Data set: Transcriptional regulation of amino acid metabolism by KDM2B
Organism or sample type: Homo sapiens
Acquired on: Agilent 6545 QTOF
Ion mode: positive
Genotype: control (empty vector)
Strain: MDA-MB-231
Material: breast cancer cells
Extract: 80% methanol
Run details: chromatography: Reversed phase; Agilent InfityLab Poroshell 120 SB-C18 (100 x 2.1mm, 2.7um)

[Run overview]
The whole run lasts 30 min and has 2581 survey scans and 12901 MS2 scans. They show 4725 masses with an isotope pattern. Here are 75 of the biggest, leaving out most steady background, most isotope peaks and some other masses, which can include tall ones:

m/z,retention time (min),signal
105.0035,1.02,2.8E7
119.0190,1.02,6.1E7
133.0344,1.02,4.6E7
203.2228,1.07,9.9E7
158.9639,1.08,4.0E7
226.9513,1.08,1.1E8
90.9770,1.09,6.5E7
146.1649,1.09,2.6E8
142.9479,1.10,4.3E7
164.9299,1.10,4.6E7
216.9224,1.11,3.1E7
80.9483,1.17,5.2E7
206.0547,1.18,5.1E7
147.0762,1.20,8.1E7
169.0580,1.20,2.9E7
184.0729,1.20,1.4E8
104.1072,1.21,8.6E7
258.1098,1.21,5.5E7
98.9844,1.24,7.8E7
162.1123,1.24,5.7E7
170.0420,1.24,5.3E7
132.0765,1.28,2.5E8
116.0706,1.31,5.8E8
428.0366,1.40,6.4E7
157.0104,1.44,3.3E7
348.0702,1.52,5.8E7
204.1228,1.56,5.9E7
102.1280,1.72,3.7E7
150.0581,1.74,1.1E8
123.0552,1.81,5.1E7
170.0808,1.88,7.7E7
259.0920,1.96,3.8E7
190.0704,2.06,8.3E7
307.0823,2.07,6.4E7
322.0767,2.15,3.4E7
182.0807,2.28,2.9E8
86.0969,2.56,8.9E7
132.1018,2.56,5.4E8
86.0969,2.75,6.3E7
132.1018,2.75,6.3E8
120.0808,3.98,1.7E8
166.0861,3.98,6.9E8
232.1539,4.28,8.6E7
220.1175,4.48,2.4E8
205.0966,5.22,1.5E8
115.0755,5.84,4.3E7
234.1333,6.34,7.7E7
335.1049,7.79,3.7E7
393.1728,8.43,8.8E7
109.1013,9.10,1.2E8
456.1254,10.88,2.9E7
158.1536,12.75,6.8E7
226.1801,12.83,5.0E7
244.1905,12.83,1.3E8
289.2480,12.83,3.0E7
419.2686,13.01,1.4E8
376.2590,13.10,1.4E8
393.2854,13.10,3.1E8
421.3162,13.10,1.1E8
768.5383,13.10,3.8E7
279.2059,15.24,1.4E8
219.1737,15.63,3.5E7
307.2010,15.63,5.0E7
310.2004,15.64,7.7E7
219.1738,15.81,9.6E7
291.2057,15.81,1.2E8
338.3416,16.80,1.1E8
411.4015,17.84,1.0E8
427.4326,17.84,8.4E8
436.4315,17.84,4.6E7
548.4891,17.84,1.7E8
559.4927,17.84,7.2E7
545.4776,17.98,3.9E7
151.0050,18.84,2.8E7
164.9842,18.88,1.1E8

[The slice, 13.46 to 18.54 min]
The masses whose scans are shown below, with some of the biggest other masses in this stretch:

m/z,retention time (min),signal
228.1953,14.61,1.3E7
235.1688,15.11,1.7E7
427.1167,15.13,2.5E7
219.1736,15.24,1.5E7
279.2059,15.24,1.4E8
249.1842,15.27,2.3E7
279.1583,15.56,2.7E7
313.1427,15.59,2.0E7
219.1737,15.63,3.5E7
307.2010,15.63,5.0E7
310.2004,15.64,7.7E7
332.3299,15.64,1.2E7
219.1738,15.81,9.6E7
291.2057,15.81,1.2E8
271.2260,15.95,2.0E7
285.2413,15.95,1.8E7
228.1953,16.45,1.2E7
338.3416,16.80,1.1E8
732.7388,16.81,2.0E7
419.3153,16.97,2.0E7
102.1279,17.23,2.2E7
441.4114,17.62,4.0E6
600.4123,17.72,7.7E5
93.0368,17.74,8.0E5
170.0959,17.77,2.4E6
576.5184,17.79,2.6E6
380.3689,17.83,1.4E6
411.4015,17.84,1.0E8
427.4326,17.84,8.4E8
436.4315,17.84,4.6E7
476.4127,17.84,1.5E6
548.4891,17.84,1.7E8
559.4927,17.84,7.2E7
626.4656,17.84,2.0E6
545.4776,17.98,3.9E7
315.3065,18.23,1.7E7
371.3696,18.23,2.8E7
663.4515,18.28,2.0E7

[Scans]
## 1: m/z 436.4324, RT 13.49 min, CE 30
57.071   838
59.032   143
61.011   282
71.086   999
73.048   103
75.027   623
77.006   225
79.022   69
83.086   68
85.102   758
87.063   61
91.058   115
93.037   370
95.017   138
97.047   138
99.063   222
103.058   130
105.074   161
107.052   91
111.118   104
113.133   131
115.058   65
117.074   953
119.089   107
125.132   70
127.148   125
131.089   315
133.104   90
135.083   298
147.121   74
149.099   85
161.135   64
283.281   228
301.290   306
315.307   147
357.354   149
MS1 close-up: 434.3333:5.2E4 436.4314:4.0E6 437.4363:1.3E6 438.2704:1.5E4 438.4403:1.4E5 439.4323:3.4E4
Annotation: Small ions: 113.133 C8H17+, 111.118 C8H15+, 85.102 C6H13+, 83.086 C6H11+, 71.086 C5H11+. No confident formula. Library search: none.

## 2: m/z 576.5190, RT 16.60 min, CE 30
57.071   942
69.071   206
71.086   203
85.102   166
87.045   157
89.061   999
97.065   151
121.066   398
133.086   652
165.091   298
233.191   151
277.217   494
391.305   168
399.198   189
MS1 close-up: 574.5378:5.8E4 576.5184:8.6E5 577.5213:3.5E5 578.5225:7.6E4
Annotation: Small ions: 133.086 C6H13O3+, 121.066 C8H9O+, 97.065 C6H9O+, 89.061 C4H9O2+, 85.102 C6H13+, 71.086 C5H11+, 69.071 C5H9+. No confident formula. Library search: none.

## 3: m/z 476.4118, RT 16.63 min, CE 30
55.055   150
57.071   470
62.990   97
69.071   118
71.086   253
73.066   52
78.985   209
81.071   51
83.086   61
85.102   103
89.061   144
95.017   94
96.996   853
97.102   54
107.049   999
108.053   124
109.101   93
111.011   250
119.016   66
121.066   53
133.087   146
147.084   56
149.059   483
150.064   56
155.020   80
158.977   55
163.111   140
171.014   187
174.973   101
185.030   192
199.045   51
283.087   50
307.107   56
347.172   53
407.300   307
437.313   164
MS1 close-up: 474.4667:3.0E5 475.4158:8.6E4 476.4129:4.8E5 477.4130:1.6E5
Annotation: Small ions: 133.087 C6H13O3+, 121.066 C8H9O+, 109.101 C8H13+, 107.049 C7H7O+, 97.102 C7H13+, 89.061 C4H9O2+, 85.102 C6H13+, 83.086 C6H11+, 81.071 C6H9+, 73.066 C4H9O+, 71.086 C5H11+, 69.071 C5H9+. No confident formula. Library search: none.

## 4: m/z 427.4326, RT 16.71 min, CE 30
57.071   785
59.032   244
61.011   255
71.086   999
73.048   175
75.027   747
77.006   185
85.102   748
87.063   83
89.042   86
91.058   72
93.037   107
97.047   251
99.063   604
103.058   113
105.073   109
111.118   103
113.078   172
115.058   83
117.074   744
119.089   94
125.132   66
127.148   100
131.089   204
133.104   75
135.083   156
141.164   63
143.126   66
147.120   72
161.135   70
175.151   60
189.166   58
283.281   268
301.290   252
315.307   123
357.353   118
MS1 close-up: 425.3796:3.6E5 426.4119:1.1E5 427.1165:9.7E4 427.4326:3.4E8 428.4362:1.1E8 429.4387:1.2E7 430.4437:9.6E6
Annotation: Small ions: 141.164 C10H21+, 111.118 C8H15+, 85.102 C6H13+, 71.086 C5H11+. No confident formula. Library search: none.

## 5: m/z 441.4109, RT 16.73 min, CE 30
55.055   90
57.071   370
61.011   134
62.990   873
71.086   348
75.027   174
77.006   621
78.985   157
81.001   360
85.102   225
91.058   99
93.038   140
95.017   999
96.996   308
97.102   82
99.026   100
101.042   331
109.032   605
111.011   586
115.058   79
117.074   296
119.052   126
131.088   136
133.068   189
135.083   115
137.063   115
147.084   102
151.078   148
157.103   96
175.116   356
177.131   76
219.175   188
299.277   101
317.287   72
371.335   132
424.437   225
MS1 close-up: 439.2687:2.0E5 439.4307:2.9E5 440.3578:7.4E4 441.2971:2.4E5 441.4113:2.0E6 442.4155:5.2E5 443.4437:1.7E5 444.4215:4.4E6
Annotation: Best ion formula, uncertain: C27H54NO3+. What was isolated is the M+1 isotope of that ion.

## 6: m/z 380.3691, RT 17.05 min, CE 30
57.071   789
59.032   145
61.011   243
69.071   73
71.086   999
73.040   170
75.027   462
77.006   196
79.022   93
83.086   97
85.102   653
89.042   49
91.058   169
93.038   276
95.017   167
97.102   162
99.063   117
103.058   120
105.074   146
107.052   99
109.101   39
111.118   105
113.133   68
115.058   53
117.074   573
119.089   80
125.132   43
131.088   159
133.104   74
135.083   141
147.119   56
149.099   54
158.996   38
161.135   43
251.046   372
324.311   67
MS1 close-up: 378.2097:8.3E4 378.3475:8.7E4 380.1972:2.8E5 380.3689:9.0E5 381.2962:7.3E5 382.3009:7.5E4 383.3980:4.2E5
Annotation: Small ions: 113.133 C8H17+, 111.118 C8H15+, 97.102 C7H13+, 85.102 C6H13+, 83.086 C6H11+, 73.040 C2H5N2O+, 71.086 C5H11+. No confident formula. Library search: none.

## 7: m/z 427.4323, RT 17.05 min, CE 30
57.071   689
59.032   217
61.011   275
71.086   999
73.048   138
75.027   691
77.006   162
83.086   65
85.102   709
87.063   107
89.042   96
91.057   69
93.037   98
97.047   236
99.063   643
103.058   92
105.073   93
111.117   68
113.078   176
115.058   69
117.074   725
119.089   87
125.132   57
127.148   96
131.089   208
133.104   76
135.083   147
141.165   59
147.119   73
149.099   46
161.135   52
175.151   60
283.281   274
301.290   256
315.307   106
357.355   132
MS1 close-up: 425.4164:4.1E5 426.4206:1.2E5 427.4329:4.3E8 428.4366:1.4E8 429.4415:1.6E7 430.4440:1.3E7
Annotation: Small ions: 141.165 C10H21+, 125.132 C9H17+, 111.117 C8H15+, 85.102 C6H13+, 83.086 C6H11+, 71.086 C5H11+. No confident formula. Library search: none.

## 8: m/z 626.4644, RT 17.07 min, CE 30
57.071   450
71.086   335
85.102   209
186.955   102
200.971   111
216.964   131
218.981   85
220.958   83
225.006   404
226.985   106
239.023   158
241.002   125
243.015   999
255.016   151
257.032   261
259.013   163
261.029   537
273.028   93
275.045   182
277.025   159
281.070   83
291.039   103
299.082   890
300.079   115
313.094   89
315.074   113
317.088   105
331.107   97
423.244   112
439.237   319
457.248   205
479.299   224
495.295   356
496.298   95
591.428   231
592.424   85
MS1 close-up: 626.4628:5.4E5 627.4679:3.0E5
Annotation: Small ions: 85.102 C6H13+, 57.071 C4H9+. No confident formula. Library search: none.

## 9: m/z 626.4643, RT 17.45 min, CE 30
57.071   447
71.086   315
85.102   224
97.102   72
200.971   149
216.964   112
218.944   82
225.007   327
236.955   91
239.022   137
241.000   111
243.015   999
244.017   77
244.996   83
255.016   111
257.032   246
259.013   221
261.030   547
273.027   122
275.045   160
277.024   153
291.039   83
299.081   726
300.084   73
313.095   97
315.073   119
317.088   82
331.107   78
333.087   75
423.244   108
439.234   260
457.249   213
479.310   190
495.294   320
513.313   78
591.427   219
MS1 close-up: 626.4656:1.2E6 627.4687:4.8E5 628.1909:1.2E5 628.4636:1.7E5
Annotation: Small ions: 97.102 C7H13+, 85.102 C6H13+, 71.086 C5H11+. No confident formula. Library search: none.

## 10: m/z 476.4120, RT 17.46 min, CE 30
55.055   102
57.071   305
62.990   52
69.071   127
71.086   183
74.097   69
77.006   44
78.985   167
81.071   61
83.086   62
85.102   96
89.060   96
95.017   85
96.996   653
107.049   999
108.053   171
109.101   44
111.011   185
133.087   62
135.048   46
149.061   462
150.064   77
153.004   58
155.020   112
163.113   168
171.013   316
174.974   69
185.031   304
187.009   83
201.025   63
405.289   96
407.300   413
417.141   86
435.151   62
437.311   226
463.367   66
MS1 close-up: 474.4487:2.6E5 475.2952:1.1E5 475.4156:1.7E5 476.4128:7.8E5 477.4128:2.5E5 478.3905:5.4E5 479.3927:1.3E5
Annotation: Small ions: 163.113 C11H15O+, 133.087 C6H13O3+, 107.049 C7H7O+, 89.060 C4H9O2+, 85.102 C6H13+, 83.086 C6H11+, 81.071 C6H9+, 74.097 C4H12N+, 71.086 C5H11+, 69.071 C5H9+. No confident formula. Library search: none.

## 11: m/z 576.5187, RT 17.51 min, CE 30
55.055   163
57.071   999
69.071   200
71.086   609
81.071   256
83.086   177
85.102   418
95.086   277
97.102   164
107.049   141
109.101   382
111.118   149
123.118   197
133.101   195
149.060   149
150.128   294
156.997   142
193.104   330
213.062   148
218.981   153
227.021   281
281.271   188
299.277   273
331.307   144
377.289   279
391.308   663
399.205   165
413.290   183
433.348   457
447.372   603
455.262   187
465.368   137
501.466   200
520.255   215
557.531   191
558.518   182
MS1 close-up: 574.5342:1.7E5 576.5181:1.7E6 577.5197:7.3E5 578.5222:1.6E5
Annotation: Best ion formula, uncertain: C33H70NO6+. Confidence 0.51.
Assigned peaks: 55.055 C4H7+ | 57.071 C4H9+ | 69.071 C5H9+ | 71.086 C5H11+ | 81.071 C6H9+ | 83.086 C6H11+ | 85.102 C6H13+ | 95.086 C7H11+ | 97.102 C7H13+ | 107.049 C7H7O+ | 109.101 C8H13+ | 111.118 C8H15+ | 123.118 C9H15+ | 133.101 C10H13+ | 149.060 C9H9O2+ | 150.128 C10H16N+ | 391.308 C21H43O6+

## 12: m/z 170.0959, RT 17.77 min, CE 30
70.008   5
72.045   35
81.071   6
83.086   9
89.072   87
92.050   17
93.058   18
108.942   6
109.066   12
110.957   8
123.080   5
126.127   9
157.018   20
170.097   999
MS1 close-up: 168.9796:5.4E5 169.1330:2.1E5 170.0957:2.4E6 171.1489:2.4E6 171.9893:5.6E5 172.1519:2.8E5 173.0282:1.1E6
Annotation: Composition C12H12N+; not identified further.

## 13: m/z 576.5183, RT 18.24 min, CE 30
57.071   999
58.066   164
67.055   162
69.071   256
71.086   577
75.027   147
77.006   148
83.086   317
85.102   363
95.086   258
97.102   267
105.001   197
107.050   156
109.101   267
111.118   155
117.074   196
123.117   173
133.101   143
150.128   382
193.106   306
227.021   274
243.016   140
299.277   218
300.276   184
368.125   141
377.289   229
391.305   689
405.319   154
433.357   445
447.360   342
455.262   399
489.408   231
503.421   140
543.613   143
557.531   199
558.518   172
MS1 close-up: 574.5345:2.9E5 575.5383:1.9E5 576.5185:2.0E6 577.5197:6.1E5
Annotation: Small ions: 150.128 C10H16N+, 133.101 C10H13+, 123.117 C9H15+, 111.118 C8H15+, 109.101 C8H13+, 97.102 C7H13+, 95.086 C7H11+, 85.102 C6H13+, 83.086 C6H11+, 71.086 C5H11+, 69.071 C5H9+. No confident formula. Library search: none.

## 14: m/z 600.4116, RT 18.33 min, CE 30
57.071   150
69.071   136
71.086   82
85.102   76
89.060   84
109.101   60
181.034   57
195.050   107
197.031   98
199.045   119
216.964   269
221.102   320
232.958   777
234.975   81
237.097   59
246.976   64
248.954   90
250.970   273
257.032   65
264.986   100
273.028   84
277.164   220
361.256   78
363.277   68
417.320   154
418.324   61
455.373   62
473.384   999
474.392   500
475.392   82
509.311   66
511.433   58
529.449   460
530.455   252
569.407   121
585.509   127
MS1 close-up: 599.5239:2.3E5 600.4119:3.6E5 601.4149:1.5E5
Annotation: Small ions: 109.101 C8H13+, 89.060 C4H9O2+, 85.102 C6H13+, 71.086 C5H11+, 69.071 C5H9+. No confident formula. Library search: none.

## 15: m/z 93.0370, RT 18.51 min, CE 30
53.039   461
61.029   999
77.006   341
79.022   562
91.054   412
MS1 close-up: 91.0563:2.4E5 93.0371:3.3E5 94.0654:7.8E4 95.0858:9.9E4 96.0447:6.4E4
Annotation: Composition C3H9OS+; not identified further. This scan alone may not settle the call. Some main peaks are unassigned, so the spectrum may be mixed.

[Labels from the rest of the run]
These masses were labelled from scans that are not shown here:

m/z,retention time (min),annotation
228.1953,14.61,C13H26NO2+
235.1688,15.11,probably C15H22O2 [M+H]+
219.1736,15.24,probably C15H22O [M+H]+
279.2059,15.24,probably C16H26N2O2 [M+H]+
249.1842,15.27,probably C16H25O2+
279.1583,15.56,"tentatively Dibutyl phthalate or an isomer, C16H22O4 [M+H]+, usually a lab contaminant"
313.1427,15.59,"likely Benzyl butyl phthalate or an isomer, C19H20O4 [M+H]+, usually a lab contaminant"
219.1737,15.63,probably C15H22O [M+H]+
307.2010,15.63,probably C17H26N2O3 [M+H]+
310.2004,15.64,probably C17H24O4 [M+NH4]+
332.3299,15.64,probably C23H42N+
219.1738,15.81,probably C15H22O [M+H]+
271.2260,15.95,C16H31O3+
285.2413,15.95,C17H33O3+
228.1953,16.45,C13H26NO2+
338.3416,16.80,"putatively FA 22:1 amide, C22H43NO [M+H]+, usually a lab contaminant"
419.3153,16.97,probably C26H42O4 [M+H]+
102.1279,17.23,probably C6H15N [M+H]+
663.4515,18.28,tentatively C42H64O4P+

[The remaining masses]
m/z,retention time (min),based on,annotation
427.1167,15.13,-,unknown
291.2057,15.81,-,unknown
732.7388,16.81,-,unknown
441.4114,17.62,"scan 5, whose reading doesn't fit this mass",unknown
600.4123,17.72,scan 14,unknown
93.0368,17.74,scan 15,probably C3H9OS+ (the spectrum may be mixed)
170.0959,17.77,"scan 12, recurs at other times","probably C12H12N+ (perhaps background, or a peak's tail)"
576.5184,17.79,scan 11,tentatively C33H70NO6+
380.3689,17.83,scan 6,unknown
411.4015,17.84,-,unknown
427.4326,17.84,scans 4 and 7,unknown
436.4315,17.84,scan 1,unknown
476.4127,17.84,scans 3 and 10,unknown
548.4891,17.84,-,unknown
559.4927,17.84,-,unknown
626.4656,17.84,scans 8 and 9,unknown
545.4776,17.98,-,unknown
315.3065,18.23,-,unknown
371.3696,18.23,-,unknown